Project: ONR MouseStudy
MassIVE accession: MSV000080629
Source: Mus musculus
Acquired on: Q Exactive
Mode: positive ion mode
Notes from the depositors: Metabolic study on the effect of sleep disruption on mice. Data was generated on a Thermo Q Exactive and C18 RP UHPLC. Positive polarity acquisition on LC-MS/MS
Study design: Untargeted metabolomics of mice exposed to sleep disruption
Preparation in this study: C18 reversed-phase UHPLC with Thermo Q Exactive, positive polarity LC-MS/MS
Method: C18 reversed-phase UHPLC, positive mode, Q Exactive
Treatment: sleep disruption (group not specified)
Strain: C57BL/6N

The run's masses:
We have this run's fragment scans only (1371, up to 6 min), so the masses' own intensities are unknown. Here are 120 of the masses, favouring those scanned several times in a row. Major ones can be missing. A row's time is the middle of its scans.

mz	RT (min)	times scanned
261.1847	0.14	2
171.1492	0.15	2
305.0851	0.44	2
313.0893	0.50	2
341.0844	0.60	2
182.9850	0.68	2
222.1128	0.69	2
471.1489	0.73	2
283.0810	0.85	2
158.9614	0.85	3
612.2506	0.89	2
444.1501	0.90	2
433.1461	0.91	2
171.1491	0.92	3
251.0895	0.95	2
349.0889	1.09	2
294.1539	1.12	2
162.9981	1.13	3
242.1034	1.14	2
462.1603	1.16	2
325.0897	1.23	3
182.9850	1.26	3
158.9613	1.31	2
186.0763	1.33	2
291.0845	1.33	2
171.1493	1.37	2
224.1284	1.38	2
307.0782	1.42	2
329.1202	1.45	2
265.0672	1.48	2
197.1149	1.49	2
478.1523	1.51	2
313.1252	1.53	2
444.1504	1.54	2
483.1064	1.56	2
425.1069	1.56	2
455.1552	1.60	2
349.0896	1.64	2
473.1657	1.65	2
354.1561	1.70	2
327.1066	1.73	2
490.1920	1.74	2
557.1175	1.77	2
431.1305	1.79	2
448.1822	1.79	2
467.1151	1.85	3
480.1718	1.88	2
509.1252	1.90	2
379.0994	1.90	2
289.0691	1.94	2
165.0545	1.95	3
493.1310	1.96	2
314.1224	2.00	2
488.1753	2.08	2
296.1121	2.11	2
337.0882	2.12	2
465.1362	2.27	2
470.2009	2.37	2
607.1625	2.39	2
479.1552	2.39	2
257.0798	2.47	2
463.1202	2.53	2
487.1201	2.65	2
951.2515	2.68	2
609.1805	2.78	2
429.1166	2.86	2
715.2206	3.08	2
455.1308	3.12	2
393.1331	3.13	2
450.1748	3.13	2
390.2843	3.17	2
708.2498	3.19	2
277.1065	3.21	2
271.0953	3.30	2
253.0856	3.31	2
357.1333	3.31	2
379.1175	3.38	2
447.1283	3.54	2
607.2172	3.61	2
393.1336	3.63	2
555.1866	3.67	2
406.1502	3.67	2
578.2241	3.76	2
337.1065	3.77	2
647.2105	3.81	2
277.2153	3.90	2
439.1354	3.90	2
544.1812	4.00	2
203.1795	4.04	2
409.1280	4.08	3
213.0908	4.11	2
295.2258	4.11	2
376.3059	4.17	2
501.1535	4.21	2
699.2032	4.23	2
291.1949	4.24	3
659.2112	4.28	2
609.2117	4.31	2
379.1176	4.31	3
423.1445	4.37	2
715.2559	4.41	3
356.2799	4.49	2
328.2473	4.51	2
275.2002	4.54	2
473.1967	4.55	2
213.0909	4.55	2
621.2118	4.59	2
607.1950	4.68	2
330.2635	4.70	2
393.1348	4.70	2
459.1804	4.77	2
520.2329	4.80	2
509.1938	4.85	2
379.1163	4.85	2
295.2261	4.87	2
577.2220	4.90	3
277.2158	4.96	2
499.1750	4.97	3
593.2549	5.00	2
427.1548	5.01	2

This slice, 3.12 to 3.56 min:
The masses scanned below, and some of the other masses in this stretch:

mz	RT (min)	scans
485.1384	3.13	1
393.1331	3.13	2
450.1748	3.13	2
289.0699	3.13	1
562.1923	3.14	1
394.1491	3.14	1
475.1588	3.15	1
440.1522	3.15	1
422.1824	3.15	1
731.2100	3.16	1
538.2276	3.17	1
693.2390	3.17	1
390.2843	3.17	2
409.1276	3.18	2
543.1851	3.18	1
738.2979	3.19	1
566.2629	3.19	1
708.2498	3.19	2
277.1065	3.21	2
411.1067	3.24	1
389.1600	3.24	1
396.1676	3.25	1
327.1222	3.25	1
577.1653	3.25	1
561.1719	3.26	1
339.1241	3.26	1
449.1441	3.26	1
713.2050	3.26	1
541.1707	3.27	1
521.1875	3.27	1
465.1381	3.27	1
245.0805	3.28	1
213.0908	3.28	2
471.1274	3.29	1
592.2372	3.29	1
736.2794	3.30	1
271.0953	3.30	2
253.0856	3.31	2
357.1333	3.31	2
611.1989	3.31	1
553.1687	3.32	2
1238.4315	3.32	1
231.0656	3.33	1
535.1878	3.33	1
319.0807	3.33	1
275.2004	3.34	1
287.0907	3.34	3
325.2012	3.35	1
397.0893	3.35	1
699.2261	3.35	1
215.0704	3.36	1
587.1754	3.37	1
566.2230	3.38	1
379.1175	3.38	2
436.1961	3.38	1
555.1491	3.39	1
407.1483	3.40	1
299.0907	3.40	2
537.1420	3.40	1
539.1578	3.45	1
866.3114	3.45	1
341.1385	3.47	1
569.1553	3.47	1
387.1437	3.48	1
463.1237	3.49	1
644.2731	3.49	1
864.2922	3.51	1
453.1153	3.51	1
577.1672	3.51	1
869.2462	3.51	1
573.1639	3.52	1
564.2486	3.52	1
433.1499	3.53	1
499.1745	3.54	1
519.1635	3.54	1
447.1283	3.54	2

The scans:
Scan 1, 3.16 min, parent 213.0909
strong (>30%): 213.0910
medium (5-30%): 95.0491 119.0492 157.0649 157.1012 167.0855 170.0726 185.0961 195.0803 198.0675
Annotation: Fragment formulas: 195.0803 C14H11O+, 185.0961 C13H13O+. The ion is C14H13O2+.

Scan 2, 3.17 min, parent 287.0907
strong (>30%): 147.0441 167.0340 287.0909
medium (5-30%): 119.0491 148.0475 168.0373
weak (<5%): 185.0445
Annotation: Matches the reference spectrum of Sakuranetin. Formula C16H14O5, ion [M+H]+, structure COc1cc(O)c2c(c1)OC(c1ccc(O)cc1)CC2=O. No standard was run, so an isomer is possible.

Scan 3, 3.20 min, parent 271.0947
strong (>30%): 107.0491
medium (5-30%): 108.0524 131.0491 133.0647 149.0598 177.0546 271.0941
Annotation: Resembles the [M+H]+ spectrum of 3-[2-(phenylmethoxy)phenyl]prop-2-enoic acid (O=C(O)C=Cc1ccccc1OCc1ccccc1, m/z 255.1016); the precursor differs by +O. That gives C16H14O4 ([M+H]+). Reads as an extra oxygen (hydroxylated or oxidized form). The link is tentative.

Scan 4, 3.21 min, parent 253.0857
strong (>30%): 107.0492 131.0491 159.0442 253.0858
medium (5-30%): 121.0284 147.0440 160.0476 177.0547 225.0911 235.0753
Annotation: Peaks explained: 159.0442 C10H7O2+, 107.0492 C7H7O+. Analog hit: 3-[4-methoxy-3-(phenoxymethyl)phenyl]prop-2-enoic acid | COc1ccc(C=CC(=O)O)cc1COc1ccccc1 | [M+H-H2O]+ | delta -14.0157 | -CH2. That gives C16H13O3+. The formula is firmer than the structure.

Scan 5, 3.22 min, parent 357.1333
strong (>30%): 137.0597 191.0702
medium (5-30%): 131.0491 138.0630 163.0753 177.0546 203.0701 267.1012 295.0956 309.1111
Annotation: Likely formula C20H20O6 ([M+H]+, ion C20H21O6+).
Structure candidates, most likely first: Balanophonin, COc1cc(C2Oc3c(OC)cc(C=CC=O)cc3C2CO)ccc1O as [M+H]+ (0.10); Acutissimalignan b, COc1cc(C=C2C(=O)OCC2Cc2ccc(O)c(OC)c2)ccc1O as [M+H]+ (0.07); Hydroxymatairesinol, COc1cc(CC2C(=O)OCC2C(O)c2ccc(O)c(OC)c2)ccc1O as [M+H-H2O]+ (0.04); COC1=CC(=CC2COC(=O)C2Cc2ccc(O)c(OC)c2)C=CC1=O as [M+H]+ (0.04); not listed (0.75)

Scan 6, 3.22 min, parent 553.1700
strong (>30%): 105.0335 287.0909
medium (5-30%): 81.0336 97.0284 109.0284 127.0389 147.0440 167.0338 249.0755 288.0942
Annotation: Fragments: 287.0909 C16H15O5+, 249.0755 C13H13O5+, 167.0338 C8H7O4+, 109.0284 C6H5O2+, 105.0335 C7H5O+, 81.0336 C5H5O+. The ion is C29H29O11+.

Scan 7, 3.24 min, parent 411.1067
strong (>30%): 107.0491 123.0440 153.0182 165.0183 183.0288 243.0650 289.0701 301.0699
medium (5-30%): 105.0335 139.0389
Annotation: Likely formula C22H18O8 ([M+H]+, ion C22H19O8+). Likely class: Diarylheptanoids.

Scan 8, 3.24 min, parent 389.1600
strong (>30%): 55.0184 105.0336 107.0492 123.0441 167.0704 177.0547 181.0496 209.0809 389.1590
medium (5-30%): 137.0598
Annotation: Fragment formulas: 209.0809 C11H13O4+, 181.0496 C9H9O4+, 177.0547 C10H9O3+, 123.0441 C7H7O2+. Likely formula C21H24O7 ([M+H]+, ion C21H25O7+). Likely class: Furanoid lignans.
Structure candidates for C21H24O7 [M+H]+, most likely first: Medioresil, COc1cc(C2OCC3C(c4cc(OC)c(O)c(OC)c4)OCC23)ccc1O (0.12); COc1cc(CC2COCC2C(=O)c2cc(OC)c(O)c(OC)c2)ccc1O (in silico) (0.11); not listed (0.77)

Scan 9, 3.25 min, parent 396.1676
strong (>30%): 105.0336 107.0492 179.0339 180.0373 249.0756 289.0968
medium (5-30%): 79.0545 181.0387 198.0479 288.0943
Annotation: By mass alone: 79.0545 C6H7+.

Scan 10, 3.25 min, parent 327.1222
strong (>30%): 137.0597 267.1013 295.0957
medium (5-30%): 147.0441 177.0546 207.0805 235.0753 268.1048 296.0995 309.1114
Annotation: Fragments: 295.0957 C18H15O4+, 267.1013 C17H15O3+. Tentative composition C19H19O5+.

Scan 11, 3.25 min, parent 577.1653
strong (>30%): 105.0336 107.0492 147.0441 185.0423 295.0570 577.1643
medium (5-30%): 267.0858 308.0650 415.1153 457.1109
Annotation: Losses from the precursor: C6H10O5 to 415.1153.

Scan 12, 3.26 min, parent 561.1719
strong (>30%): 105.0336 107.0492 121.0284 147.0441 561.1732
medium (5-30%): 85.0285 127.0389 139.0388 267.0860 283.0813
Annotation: By mass alone: 85.0285 C4H5O2+. Formula candidates: C31H29O10+, score 0.44; C26H29N2O12+, score 0.31.

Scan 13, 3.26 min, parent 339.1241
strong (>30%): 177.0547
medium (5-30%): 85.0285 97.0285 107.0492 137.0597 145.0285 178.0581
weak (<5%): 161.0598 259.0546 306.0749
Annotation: Elutes with scan 5, and the two masses fit one molecule, C20H20O6, as [M+H]+ there and [M+H-H2O]+ here. That would make the ion C20H19O5+.

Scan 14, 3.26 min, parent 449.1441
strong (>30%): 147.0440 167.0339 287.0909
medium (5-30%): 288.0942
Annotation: Assigned product ions: 287.0909 C16H15O5+, 167.0339 C8H7O4+. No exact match. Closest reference: naringenin-7-O-glucoside, O=C1CC(c2ccc(O)cc2)Oc2cc(OC3OC(CO)C(O)C(O)C3O)cc(O)c21 ([M+H]+ 435.1286), shifted by +14.0157 (+CH2). So [M+H]+ of C22H24O10. Reads as one more CH2 (methylated form or homolog).

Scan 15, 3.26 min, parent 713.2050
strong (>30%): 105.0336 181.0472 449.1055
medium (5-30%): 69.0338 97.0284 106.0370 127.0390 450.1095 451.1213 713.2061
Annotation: Likely formula C33H38O16 ([M+Na]+, ion C33H38NaO16+). Another ion of the same compound would help confirm this.

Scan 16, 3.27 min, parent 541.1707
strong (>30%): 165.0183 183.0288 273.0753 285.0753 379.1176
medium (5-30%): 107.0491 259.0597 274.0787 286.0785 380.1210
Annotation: Likely formula C28H28O11 ([M+H]+, ion C28H29O11+).

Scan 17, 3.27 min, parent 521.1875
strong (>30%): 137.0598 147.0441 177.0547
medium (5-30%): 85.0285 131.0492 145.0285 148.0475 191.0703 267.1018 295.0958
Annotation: Peaks explained: 177.0547 C10H9O3+, 137.0598 C8H9O2+. Tentative composition C22H33O14+.

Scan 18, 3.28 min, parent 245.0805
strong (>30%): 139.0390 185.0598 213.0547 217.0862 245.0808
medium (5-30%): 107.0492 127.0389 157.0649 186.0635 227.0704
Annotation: The ion is C14H13O4+.

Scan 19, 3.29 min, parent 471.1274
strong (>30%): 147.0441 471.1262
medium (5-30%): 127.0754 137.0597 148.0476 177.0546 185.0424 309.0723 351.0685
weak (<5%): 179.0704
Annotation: Elutes with scan 14, and together they fit one molecule, C22H24O10, as [M+H]+ there and [M+Na]+ here. That would make the ion C22H24NaO10+.

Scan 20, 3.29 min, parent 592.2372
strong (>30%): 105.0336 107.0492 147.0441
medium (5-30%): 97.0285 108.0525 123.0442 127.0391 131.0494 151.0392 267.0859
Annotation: Fragments: 267.0859 C13H15O6+, 151.0392 C8H7O3+, 107.0492 C7H7O+, 105.0336 C7H5O+. Tentative composition C29H38NO12+.

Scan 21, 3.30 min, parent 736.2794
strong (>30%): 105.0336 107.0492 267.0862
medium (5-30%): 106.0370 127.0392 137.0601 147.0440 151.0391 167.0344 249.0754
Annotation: Tentative composition C35H46NO16+.

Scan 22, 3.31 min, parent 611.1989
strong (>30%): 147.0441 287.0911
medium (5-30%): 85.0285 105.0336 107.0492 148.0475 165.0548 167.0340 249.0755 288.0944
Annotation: The ion is C28H35O15+.

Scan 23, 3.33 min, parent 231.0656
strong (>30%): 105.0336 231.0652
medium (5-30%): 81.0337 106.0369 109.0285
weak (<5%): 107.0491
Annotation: The ion is C13H11O4+.

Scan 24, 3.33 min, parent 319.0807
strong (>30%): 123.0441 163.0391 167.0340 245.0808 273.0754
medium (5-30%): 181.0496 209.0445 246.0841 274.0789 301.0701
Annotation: [M+H]+ of C16H14O7: COc1cc(O)c2c(c1)OC(c1ccc(O)c(O)c1)C(O)C2=O, or an isomer much like it.
Structure candidates for C16H14O7 [M+H]+, most likely first: COc1cc(O)c2c(c1)OC(c1ccc(O)c(O)c1)C(O)C2=O (0.38); Cc1c(O)cc2c(c1O)C(=O)C(O)C(c1ccc(O)c(O)c1)O2 (0.11); Cc1c(O)cc(O)c2c1OC(c1ccc(O)c(O)c1)C(O)C2=O (0.05); not listed (0.46)

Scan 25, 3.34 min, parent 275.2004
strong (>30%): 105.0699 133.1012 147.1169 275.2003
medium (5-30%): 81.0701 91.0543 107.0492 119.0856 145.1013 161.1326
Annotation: Fragments: 147.1169 C11H15+, 133.1012 C10H13+, 119.0856 C9H11+, 105.0699 C8H9+. The ion is C18H27O2+. Likely class: Fatty Acyls.

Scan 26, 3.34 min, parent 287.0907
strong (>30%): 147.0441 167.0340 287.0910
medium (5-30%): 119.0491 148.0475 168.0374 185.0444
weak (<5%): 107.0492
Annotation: Neutral formula C16H14O5 ([M+H]+); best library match Sakuranetin, SMILES Oc1ccc(C2CC(=O)c3c(O)cc(OC)cc3O2)cc1.

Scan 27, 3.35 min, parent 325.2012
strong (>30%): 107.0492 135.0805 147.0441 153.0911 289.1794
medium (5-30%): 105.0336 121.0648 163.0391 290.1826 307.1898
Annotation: The ion is C18H29O5+.

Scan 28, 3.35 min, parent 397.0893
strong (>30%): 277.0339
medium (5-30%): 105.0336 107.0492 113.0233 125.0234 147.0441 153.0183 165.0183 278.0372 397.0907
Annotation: Likely formula C21H16O8 ([M+H]+, ion C21H17O8+).

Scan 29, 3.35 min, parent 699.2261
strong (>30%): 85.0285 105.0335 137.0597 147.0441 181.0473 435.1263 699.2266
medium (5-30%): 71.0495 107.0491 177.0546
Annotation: By mass alone: 85.0285 C4H5O2+, 71.0495 C4H7O+.

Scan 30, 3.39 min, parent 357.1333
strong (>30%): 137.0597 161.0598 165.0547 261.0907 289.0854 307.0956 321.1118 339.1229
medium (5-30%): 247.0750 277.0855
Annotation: The ion is C20H21O6+.

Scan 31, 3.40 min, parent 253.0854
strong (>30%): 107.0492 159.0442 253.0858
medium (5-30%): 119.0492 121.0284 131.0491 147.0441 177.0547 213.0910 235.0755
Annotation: The ion is C16H13O3+.

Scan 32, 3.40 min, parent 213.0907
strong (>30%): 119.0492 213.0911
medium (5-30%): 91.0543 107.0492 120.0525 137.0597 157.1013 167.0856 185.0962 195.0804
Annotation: Peaks explained: 137.0597 C8H9O2+, 119.0492 C8H7O+. The ion is C14H13O2+.

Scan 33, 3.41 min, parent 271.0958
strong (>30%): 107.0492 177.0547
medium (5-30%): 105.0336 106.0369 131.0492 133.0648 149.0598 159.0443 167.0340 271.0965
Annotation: The ion is C16H15O4+.

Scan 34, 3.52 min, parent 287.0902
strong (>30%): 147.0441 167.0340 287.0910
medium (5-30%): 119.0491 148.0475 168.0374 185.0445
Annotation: Peaks explained: 167.0340 C8H7O4+, 119.0491 C8H7O+. Putatively Sakuranetin (C16H14O5, [M+H]+): c1(OC)cc(O)c2c(c1)OC(c1ccc(O)cc1)CC2=O

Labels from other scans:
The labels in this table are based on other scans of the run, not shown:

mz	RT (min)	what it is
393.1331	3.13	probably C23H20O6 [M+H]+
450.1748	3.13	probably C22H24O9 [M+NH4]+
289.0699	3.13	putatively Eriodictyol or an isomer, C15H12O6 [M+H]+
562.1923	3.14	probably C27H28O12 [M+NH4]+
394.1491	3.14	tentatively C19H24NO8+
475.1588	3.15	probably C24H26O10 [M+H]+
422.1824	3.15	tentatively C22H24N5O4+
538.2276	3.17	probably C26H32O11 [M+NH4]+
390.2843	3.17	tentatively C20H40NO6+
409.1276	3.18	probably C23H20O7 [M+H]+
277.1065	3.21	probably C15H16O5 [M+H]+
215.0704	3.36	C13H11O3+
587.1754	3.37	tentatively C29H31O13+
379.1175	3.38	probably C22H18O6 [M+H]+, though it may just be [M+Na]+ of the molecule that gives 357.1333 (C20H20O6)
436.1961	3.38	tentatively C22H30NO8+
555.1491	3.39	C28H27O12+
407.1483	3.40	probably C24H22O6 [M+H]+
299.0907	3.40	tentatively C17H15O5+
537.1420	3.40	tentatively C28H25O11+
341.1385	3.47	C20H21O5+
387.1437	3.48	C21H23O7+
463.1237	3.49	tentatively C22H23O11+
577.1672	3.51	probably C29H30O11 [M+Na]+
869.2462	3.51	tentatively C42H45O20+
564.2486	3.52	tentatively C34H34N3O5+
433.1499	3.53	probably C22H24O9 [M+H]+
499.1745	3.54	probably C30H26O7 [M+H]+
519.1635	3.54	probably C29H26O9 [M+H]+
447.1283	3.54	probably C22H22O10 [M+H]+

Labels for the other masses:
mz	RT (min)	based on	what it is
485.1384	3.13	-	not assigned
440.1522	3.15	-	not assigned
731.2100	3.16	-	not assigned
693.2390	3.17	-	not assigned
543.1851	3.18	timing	probably [M+Na]+ of the molecule that gives 538.2276 (C26H32O11)
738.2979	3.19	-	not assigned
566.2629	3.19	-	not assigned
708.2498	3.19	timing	probably [M+NH4]+ of the molecule that gives 713.2050 (C33H38O16)
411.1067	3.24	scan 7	probably C22H18O8 [M+H]+
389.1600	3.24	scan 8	probably C21H24O7 [M+H]+
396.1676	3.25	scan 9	not assigned
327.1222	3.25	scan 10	tentatively C19H19O5+
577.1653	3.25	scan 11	not assigned
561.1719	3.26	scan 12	not assigned
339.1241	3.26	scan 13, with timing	probably [M+H-H2O]+ of the molecule that gives 357.1333 (C20H20O6)
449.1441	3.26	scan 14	probably C22H24O10 [M+H]+
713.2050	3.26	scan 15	probably C33H38O16 [M+Na]+
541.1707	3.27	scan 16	probably C28H28O11 [M+H]+
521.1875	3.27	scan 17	tentatively C22H33O14+
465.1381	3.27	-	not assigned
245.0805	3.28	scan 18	C14H13O4+
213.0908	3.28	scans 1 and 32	C14H13O2+
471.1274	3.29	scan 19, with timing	probably [M+Na]+ of the molecule that gives 449.1441 (C22H24O10)
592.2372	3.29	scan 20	tentatively C29H38NO12+
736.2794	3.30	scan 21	tentatively C35H46NO16+
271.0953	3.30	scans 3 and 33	probably C16H14O4 [M+H]+
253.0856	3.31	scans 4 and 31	C16H13O3+
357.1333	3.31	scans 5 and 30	probably C20H20O6 [M+H]+
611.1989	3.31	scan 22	C28H35O15+
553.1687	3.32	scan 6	C29H29O11+
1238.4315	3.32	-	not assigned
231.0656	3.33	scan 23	C13H11O4+
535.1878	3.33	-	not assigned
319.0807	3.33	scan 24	COc1cc(O)c2c(c1)OC(c1ccc(O)c(O)c1)C(O)C2=O or an isomer, C16H14O7 [M+H]+
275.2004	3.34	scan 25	C18H27O2+
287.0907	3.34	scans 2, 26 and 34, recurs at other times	putatively Sakuranetin, C16H14O5 [M+H]+ (perhaps background, or a peak's tail)
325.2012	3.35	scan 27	C18H29O5+
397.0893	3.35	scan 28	probably C21H16O8 [M+H]+
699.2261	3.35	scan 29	not assigned
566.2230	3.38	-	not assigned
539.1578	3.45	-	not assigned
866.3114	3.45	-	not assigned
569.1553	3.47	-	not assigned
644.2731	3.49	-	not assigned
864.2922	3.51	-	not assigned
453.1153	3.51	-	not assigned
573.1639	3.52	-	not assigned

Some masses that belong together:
- At 3.17 min, 2 masses probably come from one molecule, C26H32O11: 538.2276 [M+NH4]+ and 543.1851 [M+Na]+.
- At 3.26 min, 2 masses probably come from one molecule, C22H24O10: 449.1441 [M+H]+ and 471.1274 [M+Na]+.
- At 3.26 min, 2 masses probably come from one molecule, C33H38O16: 713.2050 [M+Na]+ and 708.2498 [M+NH4]+.
- At 3.31 min, 2 masses probably come from one molecule, C20H20O6: 357.1333 [M+H]+ and 339.1241 [M+H-H2O]+.